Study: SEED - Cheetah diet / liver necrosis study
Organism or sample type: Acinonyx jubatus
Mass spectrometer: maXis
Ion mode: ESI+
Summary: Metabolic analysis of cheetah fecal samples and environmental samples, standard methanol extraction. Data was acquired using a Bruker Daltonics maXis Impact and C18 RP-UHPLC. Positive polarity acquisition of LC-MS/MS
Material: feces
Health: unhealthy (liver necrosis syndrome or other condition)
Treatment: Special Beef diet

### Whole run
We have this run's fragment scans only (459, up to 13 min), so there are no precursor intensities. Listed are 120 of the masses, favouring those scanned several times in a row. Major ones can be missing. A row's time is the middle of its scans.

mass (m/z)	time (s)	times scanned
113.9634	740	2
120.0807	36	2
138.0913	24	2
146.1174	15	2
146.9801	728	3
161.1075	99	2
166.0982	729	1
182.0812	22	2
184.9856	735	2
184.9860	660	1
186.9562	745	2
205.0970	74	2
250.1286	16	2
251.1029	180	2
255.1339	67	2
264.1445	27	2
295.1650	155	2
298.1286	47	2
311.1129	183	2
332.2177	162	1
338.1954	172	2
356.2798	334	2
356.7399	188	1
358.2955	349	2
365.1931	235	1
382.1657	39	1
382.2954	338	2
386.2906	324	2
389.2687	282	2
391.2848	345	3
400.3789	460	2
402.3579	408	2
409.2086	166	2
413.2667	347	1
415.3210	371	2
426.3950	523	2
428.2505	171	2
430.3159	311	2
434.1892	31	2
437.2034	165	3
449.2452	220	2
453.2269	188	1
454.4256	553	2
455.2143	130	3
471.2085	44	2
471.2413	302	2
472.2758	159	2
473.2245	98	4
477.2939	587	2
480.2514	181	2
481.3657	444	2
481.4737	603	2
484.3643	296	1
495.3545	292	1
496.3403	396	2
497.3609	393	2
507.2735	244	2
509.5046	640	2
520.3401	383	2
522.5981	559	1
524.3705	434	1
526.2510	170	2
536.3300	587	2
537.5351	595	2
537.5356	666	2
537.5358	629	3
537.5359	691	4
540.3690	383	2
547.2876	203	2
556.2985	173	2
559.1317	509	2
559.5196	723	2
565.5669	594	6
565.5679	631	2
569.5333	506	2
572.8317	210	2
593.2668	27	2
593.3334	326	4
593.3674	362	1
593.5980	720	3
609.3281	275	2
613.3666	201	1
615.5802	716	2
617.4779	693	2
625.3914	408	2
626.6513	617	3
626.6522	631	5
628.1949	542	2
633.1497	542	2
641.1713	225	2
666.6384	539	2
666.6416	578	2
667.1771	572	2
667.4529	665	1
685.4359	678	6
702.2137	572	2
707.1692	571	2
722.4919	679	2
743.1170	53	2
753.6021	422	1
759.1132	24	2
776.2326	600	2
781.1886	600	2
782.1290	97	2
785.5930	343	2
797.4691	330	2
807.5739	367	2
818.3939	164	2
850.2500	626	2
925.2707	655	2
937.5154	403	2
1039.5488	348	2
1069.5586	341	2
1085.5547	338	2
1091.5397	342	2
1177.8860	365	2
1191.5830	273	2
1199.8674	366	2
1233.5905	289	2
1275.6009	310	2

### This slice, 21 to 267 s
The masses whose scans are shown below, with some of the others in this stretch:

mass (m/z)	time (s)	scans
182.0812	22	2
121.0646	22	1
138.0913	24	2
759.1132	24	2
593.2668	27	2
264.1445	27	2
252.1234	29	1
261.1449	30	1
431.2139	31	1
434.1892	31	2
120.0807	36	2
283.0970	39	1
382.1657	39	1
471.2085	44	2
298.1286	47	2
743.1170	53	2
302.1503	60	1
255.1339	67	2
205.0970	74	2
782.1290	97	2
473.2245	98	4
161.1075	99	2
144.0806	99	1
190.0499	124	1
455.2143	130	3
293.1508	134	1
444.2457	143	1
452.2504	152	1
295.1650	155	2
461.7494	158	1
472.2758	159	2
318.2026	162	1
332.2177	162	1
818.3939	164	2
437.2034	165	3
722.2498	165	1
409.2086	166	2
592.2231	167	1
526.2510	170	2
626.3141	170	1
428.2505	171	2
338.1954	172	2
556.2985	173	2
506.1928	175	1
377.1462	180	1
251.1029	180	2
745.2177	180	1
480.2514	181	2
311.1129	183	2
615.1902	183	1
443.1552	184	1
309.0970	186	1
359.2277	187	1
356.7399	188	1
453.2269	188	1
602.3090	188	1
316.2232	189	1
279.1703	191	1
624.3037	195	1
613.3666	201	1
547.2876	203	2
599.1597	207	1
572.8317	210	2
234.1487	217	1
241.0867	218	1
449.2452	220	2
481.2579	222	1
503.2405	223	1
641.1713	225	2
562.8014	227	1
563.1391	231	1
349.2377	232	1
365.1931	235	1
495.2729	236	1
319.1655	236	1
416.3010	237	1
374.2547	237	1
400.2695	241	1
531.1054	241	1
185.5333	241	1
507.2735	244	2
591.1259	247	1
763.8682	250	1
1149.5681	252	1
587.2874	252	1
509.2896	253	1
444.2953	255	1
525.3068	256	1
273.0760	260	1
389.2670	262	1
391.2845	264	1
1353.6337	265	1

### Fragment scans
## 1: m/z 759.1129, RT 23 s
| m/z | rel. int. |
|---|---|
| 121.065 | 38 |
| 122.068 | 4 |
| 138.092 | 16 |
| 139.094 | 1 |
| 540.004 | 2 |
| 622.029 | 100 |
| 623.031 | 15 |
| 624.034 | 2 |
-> Small ions: 138.092 C8H12NO+, 121.065 C8H9O+. No formula scored well. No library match.

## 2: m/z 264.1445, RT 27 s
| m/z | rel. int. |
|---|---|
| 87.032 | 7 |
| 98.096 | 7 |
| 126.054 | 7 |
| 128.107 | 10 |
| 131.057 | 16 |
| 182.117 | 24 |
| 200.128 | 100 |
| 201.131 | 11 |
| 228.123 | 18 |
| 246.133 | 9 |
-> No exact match. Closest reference: a known compound, CC(C)(C)C(N)C(=O)OCC(=O)C(O)C(O)C(O)CO ([M+H]+ 294.1547), shifted by -30.0106 (-CH2O). Likely C11H21NO6, observed as [M+H]+. The formula is firmer than the structure.
Assigned peaks: 98.096 = C6H12N+; 126.054 = C6H8NO2+; 128.107 = C7H14NO+; 182.117 = C10H16NO2+; 200.128 = C10H18NO3+ (CH2O2 + H2O lost); 228.123 = C11H18NO4+ (2 H2O lost); 246.133 = C11H20NO5+ (H2O lost)

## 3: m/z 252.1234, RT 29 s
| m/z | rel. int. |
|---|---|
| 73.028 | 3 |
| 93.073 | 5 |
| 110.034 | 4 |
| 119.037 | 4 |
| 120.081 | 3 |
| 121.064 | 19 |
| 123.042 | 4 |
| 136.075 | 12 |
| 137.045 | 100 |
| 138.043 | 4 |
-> Ion formula C13H18NO4+; adduct and structure open. Another ion of the same compound would help confirm this. Some main peaks are unassigned, so the spectrum may be mixed.

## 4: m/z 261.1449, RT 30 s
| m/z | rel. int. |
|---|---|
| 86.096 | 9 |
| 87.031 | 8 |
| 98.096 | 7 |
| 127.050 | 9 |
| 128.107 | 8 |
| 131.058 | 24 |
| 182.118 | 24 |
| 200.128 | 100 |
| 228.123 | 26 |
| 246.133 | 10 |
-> Best ion formula, uncertain: C11H21N2O5+.
Assigned peaks: 86.096 = C5H12N+; 98.096 = C6H12N+; 127.050 = C5H7N2O2+; 128.107 = C7H14NO+; 182.118 = C10H16NO2+ (CH5NO3 lost); 200.128 = C10H18NO3+ (CH3NO2 lost)

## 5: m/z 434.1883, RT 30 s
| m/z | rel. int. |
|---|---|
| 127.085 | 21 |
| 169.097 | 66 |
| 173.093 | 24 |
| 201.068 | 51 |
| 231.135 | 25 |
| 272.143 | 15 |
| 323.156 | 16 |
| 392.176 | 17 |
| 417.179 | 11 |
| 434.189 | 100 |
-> C17H32N5O4S2+; most likely C17H31N5O4S2 as [M+H]+. No structure assigned. A better scan would help confirm this.
Assigned peaks: 169.097 = C8H13N2O2+; 201.068 = C8H13N2O2S+; 231.135 = C10H19N2O4+; 272.143 = C12H22N3O2S+; 323.156 = C12H27N4O2S2+; 434.189 = C17H32N5O4S2+ precursor

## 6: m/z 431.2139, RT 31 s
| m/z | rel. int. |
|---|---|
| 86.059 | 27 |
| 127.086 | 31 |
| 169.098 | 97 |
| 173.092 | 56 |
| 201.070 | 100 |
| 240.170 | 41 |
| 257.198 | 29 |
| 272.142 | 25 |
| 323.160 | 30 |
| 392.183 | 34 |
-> C18H31N4O8+; most likely C18H30N4O8 as [M+H]+. No structure assigned. A better scan would help confirm this.
Candidates for C18H30N4O8 [M+H]+, with the chance of each: CC(C)C(NC(=O)C1CC(O)CN1C(=O)C1CC(O)CN1C(=O)C(N)CO)C(=O)O (in silico): 0.13; none of these: 0.87
Assigned peaks: 127.086 = C6H11N2O+; 173.092 = C7H13N2O3+; 201.070 = C16H9+; 240.170 = C12H22N3O2+; 323.160 = C16H23N2O5+

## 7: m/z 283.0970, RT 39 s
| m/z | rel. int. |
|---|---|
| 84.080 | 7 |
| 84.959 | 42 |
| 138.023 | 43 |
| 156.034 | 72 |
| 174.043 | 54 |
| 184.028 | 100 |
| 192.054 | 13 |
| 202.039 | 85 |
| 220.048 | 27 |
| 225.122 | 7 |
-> Reads as calcium adduct ion (CaC11H19N2O4+).

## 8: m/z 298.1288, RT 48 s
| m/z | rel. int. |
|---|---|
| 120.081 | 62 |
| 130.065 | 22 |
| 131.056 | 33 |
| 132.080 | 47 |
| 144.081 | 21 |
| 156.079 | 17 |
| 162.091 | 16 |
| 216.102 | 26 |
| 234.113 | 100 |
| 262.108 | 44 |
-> C14H20NO6+; most likely C14H19NO6 as [M+H]+. No structure assigned.
Candidates for C14H19NO6 [M+H]+, with the chance of each: O=C(O)C(Cc1ccccc1)NCC1(O)OCC(O)C1O: 0.28; O=CC(NC(Cc1ccccc1)C(=O)O)C(O)C(O)CO (in silico): 0.05; O=C(O)C(Cc1ccccc1)N=CC(O)C(O)C(O)CO (in silico): 0.03; none of these: 0.64
Assigned peaks: 120.081 = C8H10N+; 130.065 = C9H8N+; 132.080 = C9H10N+; 144.081 = C10H10N+; 162.091 = C10H12NO+; 216.102 = C13H14NO2+; 234.113 = C13H16NO3+ (CH2O2 + H2O lost); 262.108 = C14H16NO4+ (2 H2O lost)

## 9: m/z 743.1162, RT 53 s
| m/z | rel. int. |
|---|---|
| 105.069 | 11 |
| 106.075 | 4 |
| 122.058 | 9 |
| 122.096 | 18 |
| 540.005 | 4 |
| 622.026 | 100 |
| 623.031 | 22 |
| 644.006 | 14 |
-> Small ions: 122.096 C8H12N+, 105.069 C8H9+. No formula scored well. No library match.

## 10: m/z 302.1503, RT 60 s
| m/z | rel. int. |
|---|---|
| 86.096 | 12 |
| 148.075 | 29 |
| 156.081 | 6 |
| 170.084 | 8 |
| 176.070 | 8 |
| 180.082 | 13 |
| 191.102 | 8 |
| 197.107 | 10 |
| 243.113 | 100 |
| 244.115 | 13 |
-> Level 4: C16H19N3O3 | [M+H]+.
Assigned peaks: 86.096 = C5H12N+; 148.075 = C9H10NO+; 156.081 = C11H10N+; 176.070 = C10H10NO2+; 197.107 = C13H13N2+; 243.113 = C14H15N2O2+ (C2H5NO lost)

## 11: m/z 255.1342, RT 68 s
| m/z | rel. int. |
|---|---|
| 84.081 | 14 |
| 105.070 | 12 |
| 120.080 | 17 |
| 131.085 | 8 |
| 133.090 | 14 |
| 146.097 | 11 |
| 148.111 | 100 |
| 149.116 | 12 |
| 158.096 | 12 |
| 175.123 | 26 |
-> C12H19N2O4+; most likely C12H18N2O4 as [M+H]+. No structure assigned.
Assigned peaks: 84.081 = C5H10N+; 105.070 = C8H9+; 120.080 = C8H10N+; 131.085 = C10H11+; 146.097 = C10H12N+; 148.111 = C10H14N+; 158.096 = C11H12N+; 175.123 = C11H15N2+ (CH4O4 lost)

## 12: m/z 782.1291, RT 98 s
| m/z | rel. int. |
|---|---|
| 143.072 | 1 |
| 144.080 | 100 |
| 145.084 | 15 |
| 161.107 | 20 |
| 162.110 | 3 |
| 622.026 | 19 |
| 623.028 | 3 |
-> Small ions: 161.107 C10H13N2+, 144.080 C10H10N+. No formula scored well. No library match.

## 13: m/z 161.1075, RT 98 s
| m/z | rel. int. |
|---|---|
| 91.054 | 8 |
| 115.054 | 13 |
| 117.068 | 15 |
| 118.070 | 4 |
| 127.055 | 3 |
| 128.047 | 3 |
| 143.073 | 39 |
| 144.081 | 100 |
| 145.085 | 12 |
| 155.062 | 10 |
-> Likely Tryptamine, NCCc1c[nH]c2ccccc12 (C10H12N2, [M+H]+). Class: Indoles and derivatives.
Candidates for C10H12N2 [M+H]+, with the chance of each: Tryptamine, NCCc1c[nH]c2ccccc12: 0.83; none of these: 0.17
Assigned peaks: 91.054 = C7H7+ (C3H6N2 lost); 115.054 = C9H7+ (CH6N2 lost); 143.073 = C10H9N+•; 144.081 = C10H10N+ (NH3 lost)

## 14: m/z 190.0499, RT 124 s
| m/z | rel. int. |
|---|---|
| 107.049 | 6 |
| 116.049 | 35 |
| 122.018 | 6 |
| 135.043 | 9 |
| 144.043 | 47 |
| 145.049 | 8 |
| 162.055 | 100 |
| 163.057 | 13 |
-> Ion formula C10H8NO3+; adduct and structure open. Another ion of the same compound would help confirm this.
Assigned peaks: 107.049 = C7H7O+ (C3HNO2 lost); 116.049 = C8H6N+ (C2H2O3 lost); 162.055 = C9H8NO2+ (CO lost)

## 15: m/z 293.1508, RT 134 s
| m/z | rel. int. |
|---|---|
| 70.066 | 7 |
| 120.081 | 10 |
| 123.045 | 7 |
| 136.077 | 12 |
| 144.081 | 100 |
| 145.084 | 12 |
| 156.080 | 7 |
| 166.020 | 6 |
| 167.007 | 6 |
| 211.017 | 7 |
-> Small ions: 144.081 C10H10N+, 120.081 C8H10N+. No formula scored well. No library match.

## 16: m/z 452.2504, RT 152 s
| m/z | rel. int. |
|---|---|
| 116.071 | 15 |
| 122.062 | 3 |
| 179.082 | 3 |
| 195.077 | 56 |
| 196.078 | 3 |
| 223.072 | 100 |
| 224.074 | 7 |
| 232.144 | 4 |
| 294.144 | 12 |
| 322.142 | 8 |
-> Best ion formula, uncertain: C21H34N5O6+. Another ion of the same compound would help confirm this.
Assigned peaks: 116.071 = C5H10NO2+; 195.077 = C9H11N2O3+; 223.072 = C10H11N2O4+; 294.144 = C14H20N3O4+

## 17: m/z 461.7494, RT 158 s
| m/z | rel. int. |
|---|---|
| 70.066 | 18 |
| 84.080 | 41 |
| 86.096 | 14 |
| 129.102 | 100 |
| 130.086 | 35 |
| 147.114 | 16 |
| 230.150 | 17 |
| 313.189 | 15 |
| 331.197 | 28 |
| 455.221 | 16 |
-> Small ions: 130.086 C6H12NO2+, 129.102 C6H13N2O+, 86.096 C5H12N+, 84.080 C5H10N+, 70.066 C4H8N+. Often a marker: 84.080 (lysine or pipecolate immonium), 70.066 (proline immonium); isomers are possible. No formula scored well. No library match.

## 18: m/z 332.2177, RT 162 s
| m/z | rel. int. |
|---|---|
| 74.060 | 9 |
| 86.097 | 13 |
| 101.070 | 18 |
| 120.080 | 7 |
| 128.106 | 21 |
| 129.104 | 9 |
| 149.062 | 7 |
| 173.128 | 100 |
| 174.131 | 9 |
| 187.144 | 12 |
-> C15H30N3O5+; most likely C15H29N3O5 as [M+H]+. No structure assigned.
Candidates for C15H29N3O5 [M+H]+, with the chance of each: Thr-Val-Ile, CCC(C)C(NC(=O)C(NC(=O)C(N)C(C)O)C(C)C)C(=O)O: 0.19; Thr-Val-Leu, CC(C)CC(NC(=O)C(NC(=O)C(N)C(C)O)C(C)C)C(=O)O: 0.17; none of these: 0.64
Assigned peaks: 74.060 = C3H8NO+; 86.097 = C5H12N+; 101.070 = C4H9N2O+; 120.080 = C8H10N+; 128.106 = C7H14NO+; 173.128 = C8H17N2O2+; 187.144 = C9H19N2O2+

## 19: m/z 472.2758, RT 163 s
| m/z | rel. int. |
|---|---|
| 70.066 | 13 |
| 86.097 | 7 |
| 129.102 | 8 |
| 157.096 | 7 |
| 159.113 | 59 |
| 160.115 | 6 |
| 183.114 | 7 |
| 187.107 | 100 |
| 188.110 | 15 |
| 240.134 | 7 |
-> Best ion formula, uncertain: C21H38N5O7+.
Assigned peaks: 70.066 = C4H8N+; 86.097 = C5H12N+; 129.102 = C6H13N2O+; 159.113 = C7H15N2O2+; 183.114 = C9H15N2O2+; 187.107 = C8H15N2O3+; 240.134 = C11H18N3O3+

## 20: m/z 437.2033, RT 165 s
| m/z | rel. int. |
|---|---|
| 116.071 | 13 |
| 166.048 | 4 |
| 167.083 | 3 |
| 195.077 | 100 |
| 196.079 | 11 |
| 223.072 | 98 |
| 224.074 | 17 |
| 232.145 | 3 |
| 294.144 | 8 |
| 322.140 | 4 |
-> Best ion formula, uncertain: C20H29N4O7+.
Assigned peaks: 116.071 = C5H10NO2+; 195.077 = C9H11N2O3+; 223.072 = C10H11N2O4+; 294.144 = C14H20N3O4+; 322.140 = C15H20N3O5+

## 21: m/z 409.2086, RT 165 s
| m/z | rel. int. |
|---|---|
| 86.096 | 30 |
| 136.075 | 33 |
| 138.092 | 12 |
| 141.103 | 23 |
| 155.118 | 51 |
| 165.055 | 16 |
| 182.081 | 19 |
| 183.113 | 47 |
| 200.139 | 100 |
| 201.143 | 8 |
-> [M+H]+ of C19H28N4O6; a weak lead is Asn-Leu-Tyr, CC(C)CC(NC(=O)C(N)CC(N)=O)C(=O)NC(Cc1ccc(O)cc1)C(=O)O or something close to it.
Candidates for C19H28N4O6 [M+H]+, with the chance of each: Asn-Leu-Tyr, CC(C)CC(NC(=O)C(N)CC(N)=O)C(=O)NC(Cc1ccc(O)cc1)C(=O)O: 0.42; Asn-Ile-Tyr, CCC(C)C(NC(=O)C(N)CC(N)=O)C(=O)NC(Cc1ccc(O)cc1)C(=O)O: 0.10; none of these: 0.48
Assigned peaks: 86.096 = C5H12N+; 136.075 = C8H10NO+; 138.092 = C8H12NO+; 141.103 = C7H13N2O+; 155.118 = C8H15N2O+; 165.055 = C9H9O3+; 182.081 = C9H12NO3+; 183.113 = C9H15N2O2+; 200.139 = C9H18N3O2+

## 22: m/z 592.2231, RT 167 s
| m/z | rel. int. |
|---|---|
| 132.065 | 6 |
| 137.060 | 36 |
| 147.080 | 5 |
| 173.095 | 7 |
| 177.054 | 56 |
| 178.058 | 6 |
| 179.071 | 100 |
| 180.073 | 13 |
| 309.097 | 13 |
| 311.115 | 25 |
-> Small ions: 137.060 C8H9O2+, 132.065 C5H10NO3+. No formula scored well. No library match.

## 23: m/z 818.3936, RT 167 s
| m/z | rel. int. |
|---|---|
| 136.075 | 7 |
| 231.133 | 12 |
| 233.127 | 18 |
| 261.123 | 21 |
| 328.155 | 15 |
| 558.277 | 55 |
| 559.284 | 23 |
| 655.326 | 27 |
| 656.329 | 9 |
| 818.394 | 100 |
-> Best ion formula, uncertain: C38H56N7O13+.
Assigned peaks: 136.075 = C8H10NO+; 261.123 = C14H17N2O3+; 558.277 = C24H40N5O10+; 818.394 = C38H56N7O13+ precursor

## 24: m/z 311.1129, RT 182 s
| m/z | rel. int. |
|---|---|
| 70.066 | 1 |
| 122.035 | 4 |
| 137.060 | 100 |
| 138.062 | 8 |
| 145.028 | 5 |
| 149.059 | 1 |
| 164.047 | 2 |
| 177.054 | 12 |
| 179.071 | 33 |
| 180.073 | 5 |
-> Ion formula C15H19O7+; adduct and structure open.
Assigned peaks: 137.060 = C8H9O2+; 145.028 = C9H5O2+; 177.054 = C10H9O3+; 179.071 = C10H11O3+

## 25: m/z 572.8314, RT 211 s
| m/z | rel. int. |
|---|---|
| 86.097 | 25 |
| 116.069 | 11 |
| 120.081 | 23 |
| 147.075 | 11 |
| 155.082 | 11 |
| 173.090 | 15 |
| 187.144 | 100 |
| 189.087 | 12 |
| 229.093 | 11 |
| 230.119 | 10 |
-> Small ions: 155.082 C7H11N2O2+, 86.097 C5H12N+. Often a marker: 86.097 (leucine or isoleucine immonium); isomers are possible. No formula scored well. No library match.

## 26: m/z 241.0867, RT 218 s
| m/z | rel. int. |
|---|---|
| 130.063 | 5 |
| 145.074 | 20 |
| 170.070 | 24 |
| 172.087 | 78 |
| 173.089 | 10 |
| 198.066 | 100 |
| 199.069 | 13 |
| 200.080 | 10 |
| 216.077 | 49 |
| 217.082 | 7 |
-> No formula scored well. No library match.

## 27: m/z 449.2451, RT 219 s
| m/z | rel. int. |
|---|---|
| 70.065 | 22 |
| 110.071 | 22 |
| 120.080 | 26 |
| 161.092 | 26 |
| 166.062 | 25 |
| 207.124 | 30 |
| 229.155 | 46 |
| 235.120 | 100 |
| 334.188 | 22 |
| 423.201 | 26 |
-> Reads as magnesium adduct ion (MgC17H37N4O8+).

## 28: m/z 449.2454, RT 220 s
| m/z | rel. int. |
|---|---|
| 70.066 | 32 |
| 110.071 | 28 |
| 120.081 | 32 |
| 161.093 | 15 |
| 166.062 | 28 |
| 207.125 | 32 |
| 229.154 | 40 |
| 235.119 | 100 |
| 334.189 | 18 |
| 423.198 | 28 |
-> Reads as magnesium adduct ion (MgC17H37N4O8+).

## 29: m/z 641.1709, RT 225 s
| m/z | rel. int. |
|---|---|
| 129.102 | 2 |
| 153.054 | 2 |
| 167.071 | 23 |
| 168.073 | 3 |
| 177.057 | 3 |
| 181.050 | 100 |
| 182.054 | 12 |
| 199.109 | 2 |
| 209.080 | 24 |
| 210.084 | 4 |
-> Best ion formula, uncertain: C28H33O17+.
Assigned peaks: 167.071 = C9H11O3+; 181.050 = C9H9O4+; 209.080 = C11H13O4+

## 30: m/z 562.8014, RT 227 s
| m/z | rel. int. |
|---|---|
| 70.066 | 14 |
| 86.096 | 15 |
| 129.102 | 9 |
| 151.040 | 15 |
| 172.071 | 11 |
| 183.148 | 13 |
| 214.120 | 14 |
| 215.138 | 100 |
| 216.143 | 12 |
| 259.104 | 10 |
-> Small ions: 86.096 C5H12N+. No formula scored well. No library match.

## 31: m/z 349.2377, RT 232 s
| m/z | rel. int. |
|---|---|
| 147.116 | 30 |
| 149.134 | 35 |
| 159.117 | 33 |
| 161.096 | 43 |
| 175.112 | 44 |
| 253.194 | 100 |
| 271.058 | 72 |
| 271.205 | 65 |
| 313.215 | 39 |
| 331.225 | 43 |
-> C21H33O4+; most likely C21H32O4 as [M+H]+. No structure assigned. Class: Steroids and steroid derivatives.
Candidates for C21H32O4 [M+H]+, with the chance of each: CC(=O)C1(O)CCC2C3CCC4CC(O)CCC4(C)C3C(=O)CC21C: 0.44; Alfadolone, CC12CC(=O)C3C(CCC4CC(O)CCC43C)C1CCC2C(=O)CO: 0.30; CC(=O)C1(O)CCC2C3CC(=O)C4CC(O)CCC4(C)C3CCC21C: 0.06; none of these: 0.20
Assigned peaks: 147.116 = C11H15+; 159.117 = C12H15+; 161.096 = C11H13O+; 175.112 = C12H15O+; 253.194 = C19H25+; 271.205 = C19H27O+ (C2H6O3 lost); 313.215 = C21H29O2+ (2 H2O lost)

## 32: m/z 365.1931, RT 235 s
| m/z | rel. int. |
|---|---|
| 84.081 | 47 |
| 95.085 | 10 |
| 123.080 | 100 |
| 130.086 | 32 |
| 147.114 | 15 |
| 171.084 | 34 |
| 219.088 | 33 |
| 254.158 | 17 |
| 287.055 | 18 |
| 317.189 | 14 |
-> C16H33N2O3S2+; most likely C16H32N2O3S2 as [M+H]+. No structure assigned. Class: Carboxylic acids and derivatives.
Candidates for C16H32N2O3S2 [M+H]+, with the chance of each: CSCCC(CCCCC(=O)NCCCCC(N)C(=O)O)SC (in silico): 0.18; none of these: 0.82
Assigned peaks: 84.081 = C5H10N+; 95.085 = C7H11+; 123.080 = C8H11O+; 130.086 = C6H12NO2+; 171.084 = C9H15OS+; 219.088 = C10H19OS2+; 317.189 = C15H29N2O3S+ (CH4S lost)

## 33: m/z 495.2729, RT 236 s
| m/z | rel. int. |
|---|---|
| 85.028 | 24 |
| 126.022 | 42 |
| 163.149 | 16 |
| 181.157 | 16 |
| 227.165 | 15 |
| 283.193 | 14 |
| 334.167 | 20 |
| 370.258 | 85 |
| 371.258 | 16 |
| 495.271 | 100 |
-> C22H43N2O8S+; most likely C22H42N2O8S as [M+H]+. No structure assigned.
Candidates for C22H42N2O8S [M+H]+, with the chance of each: C[N+](C)(C)CC(CC(=O)[O-])OC(=O)CCCCCCCCCCCC(=O)NCCS(=O)(=O)O (in silico): 0.21; none of these: 0.79
Assigned peaks: 85.028 = C4H5O2+; 126.022 = C2H8NO3S+; 283.193 = C19H25NO+•; 334.167 = C15H28NO5S+; 370.258 = C20H36NO5+; 495.271 = C22H43N2O8S+ precursor

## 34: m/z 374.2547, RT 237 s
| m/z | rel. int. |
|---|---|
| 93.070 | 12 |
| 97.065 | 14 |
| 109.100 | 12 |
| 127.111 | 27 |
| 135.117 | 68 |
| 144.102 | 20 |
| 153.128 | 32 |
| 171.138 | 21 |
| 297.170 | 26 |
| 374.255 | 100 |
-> C19H36NO6+; most likely C19H35NO6 as [M+H]+. No structure assigned.
Candidates for C19H35NO6 [M+H]+, with the chance of each: CCCCCC(O)C1CCC(CC(=O)OC(CC(=O)[O-])C[N+](C)(C)C)O1 (in silico): 0.12; none of these: 0.88
Assigned peaks: 93.070 = C7H9+; 97.065 = C6H9O+; 109.100 = C8H13+; 127.111 = C8H15O+; 135.117 = C10H15+; 144.102 = C7H14NO2+; 153.128 = C10H17O+; 171.138 = C10H19O2+; 297.170 = C16H25O5+; 374.255 = C19H36NO6+ precursor

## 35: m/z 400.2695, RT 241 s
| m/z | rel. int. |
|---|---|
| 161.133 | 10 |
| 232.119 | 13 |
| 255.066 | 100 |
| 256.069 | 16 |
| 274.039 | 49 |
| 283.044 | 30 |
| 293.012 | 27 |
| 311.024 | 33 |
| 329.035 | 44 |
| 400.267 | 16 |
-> Ion formula C21H38NO6+; adduct and structure open. A better scan would help confirm this. Some main peaks are unassigned, so the spectrum may be mixed.

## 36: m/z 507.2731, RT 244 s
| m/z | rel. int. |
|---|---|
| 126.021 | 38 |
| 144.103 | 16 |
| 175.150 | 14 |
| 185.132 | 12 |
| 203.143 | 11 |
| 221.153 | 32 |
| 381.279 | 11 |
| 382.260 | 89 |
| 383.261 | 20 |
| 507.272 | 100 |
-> Best ion formula, uncertain: C23H43N2O8S+.
Assigned peaks: 126.021 = C2H8NO3S+; 144.103 = C7H14NO2+; 185.132 = C14H17+; 203.143 = C14H19O+; 221.153 = C14H21O2+; 382.260 = C21H36NO5+; 507.272 = C23H43N2O8S+ precursor

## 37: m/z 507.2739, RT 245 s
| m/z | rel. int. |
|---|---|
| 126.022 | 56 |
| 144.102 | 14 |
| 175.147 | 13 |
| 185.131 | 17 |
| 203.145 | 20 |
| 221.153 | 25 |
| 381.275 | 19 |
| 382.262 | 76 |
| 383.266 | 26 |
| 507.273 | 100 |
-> Best ion formula, uncertain: C23H43N2O8S+.
Assigned peaks: 126.022 = C2H8NO3S+; 144.102 = C7H14NO2+; 175.147 = C13H19+; 185.131 = C14H17+; 221.153 = C14H21O2+; 381.275 = C21H37N2O4+; 382.262 = C18H40NO5S+; 507.273 = C23H43N2O8S+ precursor

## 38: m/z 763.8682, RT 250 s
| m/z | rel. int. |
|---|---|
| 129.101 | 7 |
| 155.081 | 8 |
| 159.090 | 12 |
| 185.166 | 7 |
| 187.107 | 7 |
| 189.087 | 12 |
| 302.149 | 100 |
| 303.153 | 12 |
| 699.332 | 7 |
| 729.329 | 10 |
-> Small ions: 155.081 C7H11N2O2+. No formula scored well. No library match.

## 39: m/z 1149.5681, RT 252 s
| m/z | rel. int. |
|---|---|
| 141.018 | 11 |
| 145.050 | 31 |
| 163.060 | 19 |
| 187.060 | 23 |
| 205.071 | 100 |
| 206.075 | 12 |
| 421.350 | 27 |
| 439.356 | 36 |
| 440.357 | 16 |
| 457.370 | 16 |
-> [M+H]+ of C55H88O25; a weak lead is CC(=O)OC1C(OC2OC(C)C(O)C(O)C2O)C(C)(C)CC2C3=CCC4C5(C)CCC(OC6OC(C(=O)O)C(O)C(OC7OC(CO)C(O)C7O)C6OC6OC(CO)C(O)C(O)C6O)C(C)(C)C5CCC4(C)C3(C)CC(O)C21CO or something close to it.
Assigned peaks: 141.018 = C6H5O4+; 145.050 = C6H9O4+; 163.060 = C6H11O5+; 187.060 = C8H11O5+; 205.071 = C8H13O6+; 439.356 = C30H47O2+

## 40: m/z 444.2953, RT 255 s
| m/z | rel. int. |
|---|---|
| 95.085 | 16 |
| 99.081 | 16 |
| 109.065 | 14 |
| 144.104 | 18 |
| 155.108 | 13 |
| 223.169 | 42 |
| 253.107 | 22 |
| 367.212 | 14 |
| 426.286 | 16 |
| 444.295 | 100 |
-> Best ion formula, uncertain: C23H42NO7+.
Assigned peaks: 95.085 = C7H11+; 99.081 = C6H11O+; 109.065 = C7H9O+; 223.169 = C14H23O2+; 367.212 = C20H31O6+; 426.286 = C23H40NO6+ (H2O lost); 444.295 = C23H42NO7+ precursor

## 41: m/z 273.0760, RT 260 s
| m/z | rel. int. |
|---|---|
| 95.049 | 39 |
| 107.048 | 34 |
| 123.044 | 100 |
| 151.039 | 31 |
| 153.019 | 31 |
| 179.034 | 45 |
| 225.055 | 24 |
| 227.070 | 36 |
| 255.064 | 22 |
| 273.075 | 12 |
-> [M+H]+ of C15H12O5; best candidate, uncertain: BIDD:ER0071, O=C1c2c(O)cc(O)cc2OCC1c1ccc(O)cc1.
Candidates for C15H12O5 [M+H]+, with the chance of each: BIDD:ER0071, O=C1c2c(O)cc(O)cc2OCC1c1ccc(O)cc1: 0.51; 6-Hydroxydihydrodaidzein, O=C1c2cc(O)c(O)cc2OCC1c1ccc(O)cc1: 0.18; 8-Hydroxydihydrodaidzein, O=C1c2ccc(O)c(O)c2OCC1c1ccc(O)cc1: 0.05; 7,8-dihydroxy-3-(4-hydroxyphenyl)-3,4-dihydrochromen-2-one, O=C1Oc2c(ccc(O)c2O)CC1c1ccc(O)cc1: 0.04; none of these: 0.22
Assigned peaks: 95.049 = C6H7O+; 107.048 = C7H7O+; 123.044 = C7H7O2+; 151.039 = C8H7O3+; 153.019 = C7H5O4+; 179.034 = C9H7O4+ (C6H6O lost); 225.055 = C14H9O3+ (CH4O2 lost); 227.070 = C14H11O3+ (CH2O2 lost); 273.075 = C15H13O5+ precursor

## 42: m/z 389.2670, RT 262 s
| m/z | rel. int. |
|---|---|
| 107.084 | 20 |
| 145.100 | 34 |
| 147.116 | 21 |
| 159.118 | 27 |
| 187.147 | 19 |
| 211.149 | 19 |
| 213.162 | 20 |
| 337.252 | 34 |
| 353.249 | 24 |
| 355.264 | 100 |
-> Ion formula C24H37O4+; adduct and structure open. A better scan would help confirm this.

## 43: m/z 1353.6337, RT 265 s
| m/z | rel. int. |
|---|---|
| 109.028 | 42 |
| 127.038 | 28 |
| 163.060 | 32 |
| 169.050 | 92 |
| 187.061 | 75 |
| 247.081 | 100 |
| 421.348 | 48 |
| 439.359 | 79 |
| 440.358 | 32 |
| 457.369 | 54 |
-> C63H101O31+; most likely C63H100O31 as [M+H]+. No structure assigned.
Candidates for C63H100O31 [M+H]+, with the chance of each: CC(=O)OCC1OC(OC2C(O)COC(OC3C(O)C(C)(C)CC4C5=CCC6C7(C)CCC(OC8OC(C(=O)O)C(O)C(O)C8OC8OC(CO)C(O)C(O)C8OC8OC(CO)C(O)C(O)C8O)C(C)(CO)C7CCC6(C)C5(C)CCC43C)C2O)C(O)C(O)C1OC(C)=O (in silico): 0.07; CC(=O)OCC1OC(OC2C(O)COC(OC3C(O)C(C)(C)CC4C5=CCC6C7(C)CCC(OC8OC(C(=O)O)C(O)C(O)C8OC8OC(CO)C(O)C(O)C8OC8OC(CO)C(O)C(O)C8O)C(C)(CO)C7CCC6(C)C5(C)CCC43C)C2O)C(O)C(OC(C)=O)C1O (in silico): 0.05; none of these: 0.88
Assigned peaks: 109.028 = C6H5O2+; 127.038 = C6H7O3+; 163.060 = C6H11O5+; 169.050 = C8H9O4+; 187.061 = C8H11O5+; 247.081 = C10H15O7+

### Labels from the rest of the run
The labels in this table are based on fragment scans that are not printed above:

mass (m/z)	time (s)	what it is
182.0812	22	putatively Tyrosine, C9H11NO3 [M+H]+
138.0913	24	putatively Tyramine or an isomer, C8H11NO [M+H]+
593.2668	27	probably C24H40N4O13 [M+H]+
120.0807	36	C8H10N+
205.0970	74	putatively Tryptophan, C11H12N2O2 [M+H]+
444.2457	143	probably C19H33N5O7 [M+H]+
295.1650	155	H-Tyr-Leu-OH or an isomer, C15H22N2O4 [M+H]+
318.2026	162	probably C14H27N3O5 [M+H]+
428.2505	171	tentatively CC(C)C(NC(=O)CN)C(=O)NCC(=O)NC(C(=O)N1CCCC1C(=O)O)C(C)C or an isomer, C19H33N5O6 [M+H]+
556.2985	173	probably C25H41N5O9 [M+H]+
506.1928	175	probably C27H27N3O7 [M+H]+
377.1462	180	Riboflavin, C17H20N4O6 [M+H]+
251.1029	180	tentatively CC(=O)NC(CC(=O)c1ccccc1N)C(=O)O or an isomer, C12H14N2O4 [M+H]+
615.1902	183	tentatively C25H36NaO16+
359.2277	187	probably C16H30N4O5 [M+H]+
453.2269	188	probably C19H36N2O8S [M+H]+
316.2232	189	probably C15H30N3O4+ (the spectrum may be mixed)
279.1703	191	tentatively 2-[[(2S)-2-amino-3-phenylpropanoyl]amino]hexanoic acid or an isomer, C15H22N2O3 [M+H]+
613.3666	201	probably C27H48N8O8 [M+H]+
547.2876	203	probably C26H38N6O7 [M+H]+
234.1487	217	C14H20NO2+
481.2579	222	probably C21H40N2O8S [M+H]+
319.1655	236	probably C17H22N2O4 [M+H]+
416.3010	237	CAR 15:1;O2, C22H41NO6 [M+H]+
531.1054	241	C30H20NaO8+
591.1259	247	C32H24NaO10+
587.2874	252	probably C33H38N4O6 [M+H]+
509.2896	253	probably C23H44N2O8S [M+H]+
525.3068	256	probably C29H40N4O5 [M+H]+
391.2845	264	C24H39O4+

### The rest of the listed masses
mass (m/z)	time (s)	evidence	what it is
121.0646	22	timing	probably [M+H-NH3]+ of the molecule that gives 138.0913 (putatively Tyramine or an isomer)
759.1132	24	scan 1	unlabelled
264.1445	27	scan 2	probably C11H21NO6 [M+H]+
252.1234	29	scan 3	probably C13H18NO4+ (the spectrum may be mixed)
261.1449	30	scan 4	tentatively C11H21N2O5+
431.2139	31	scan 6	probably C18H30N4O8 [M+H]+
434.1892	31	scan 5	probably C17H31N5O4S2 [M+H]+
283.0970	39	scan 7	probably a calcium adduct ion
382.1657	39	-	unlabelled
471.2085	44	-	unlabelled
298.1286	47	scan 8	probably C14H19NO6 [M+H]+
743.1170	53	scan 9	unlabelled
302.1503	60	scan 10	probably C16H19N3O3 [M+H]+
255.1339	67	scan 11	probably C12H18N2O4 [M+H]+
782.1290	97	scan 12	unlabelled
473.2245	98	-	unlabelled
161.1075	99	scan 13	likely Tryptamine, C10H12N2 [M+H]+
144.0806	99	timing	probably [M+H-NH3]+ of the molecule that gives 161.1075 (likely Tryptamine)
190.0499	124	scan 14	probably C10H8NO3+
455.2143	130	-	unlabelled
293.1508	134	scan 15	unlabelled
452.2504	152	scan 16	tentatively C21H34N5O6+
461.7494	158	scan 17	unlabelled
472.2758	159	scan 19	tentatively C21H38N5O7+
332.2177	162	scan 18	probably C15H29N3O5 [M+H]+
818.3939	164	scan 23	tentatively C38H56N7O13+
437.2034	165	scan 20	tentatively C20H29N4O7+
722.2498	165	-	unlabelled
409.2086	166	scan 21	tentatively Asn-Leu-Tyr or an isomer, C19H28N4O6 [M+H]+
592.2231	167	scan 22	unlabelled
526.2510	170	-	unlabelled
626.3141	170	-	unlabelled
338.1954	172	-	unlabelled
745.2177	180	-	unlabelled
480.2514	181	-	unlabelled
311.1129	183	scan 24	C15H19O7+
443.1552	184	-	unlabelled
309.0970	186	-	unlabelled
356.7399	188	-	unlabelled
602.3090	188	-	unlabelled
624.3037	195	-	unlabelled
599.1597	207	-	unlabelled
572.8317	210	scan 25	unlabelled
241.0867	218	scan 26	unlabelled
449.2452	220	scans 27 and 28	probably a magnesium adduct ion
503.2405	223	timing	probably [M+Na]+ of the molecule that gives 481.2579 (C21H40N2O8S)
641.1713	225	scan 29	tentatively C28H33O17+
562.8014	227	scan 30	unlabelled
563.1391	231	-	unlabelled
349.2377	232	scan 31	probably C21H32O4 [M+H]+
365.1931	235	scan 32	probably C16H32N2O3S2 [M+H]+
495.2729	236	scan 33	probably C22H42N2O8S [M+H]+
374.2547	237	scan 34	probably C19H35NO6 [M+H]+
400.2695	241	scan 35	probably C21H38NO6+ (the spectrum may be mixed)
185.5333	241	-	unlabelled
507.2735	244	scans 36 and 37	tentatively C23H43N2O8S+
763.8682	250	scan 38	unlabelled
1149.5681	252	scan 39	tentatively CC(=O)OC1C(OC2OC(C)C(O)C(O)C2O)C(C)(C)CC2C3=CCC4C5(C)CCC(OC6OC(C(=O)O)C(O)C(OC7OC(CO)C(O)C7O)C6OC6OC(CO)C(O)C(O)C6O)C(C)(C)C5CCC4(C)C3(C)CC(O)C21CO or an isomer, C55H88O25 [M+H]+
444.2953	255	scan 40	tentatively C23H42NO7+
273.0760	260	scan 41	tentatively BIDD:ER0071, C15H12O5 [M+H]+
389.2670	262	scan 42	probably C24H37O4+
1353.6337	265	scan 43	probably C63H100O31 [M+H]+

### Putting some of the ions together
- At 24 s, 2 masses probably come from one molecule, putatively Tyramine or an isomer (C8H11NO): 138.0913 [M+H]+ and 121.0646 [M+H-NH3]+.
- At 99 s, 2 masses probably come from one molecule, likely Tryptamine (C10H12N2): 161.1075 [M+H]+ and 144.0806 [M+H-NH3]+.
- At 222 s, 2 masses probably come from one molecule, C21H40N2O8S: 481.2579 [M+H]+ and 503.2405 [M+Na]+.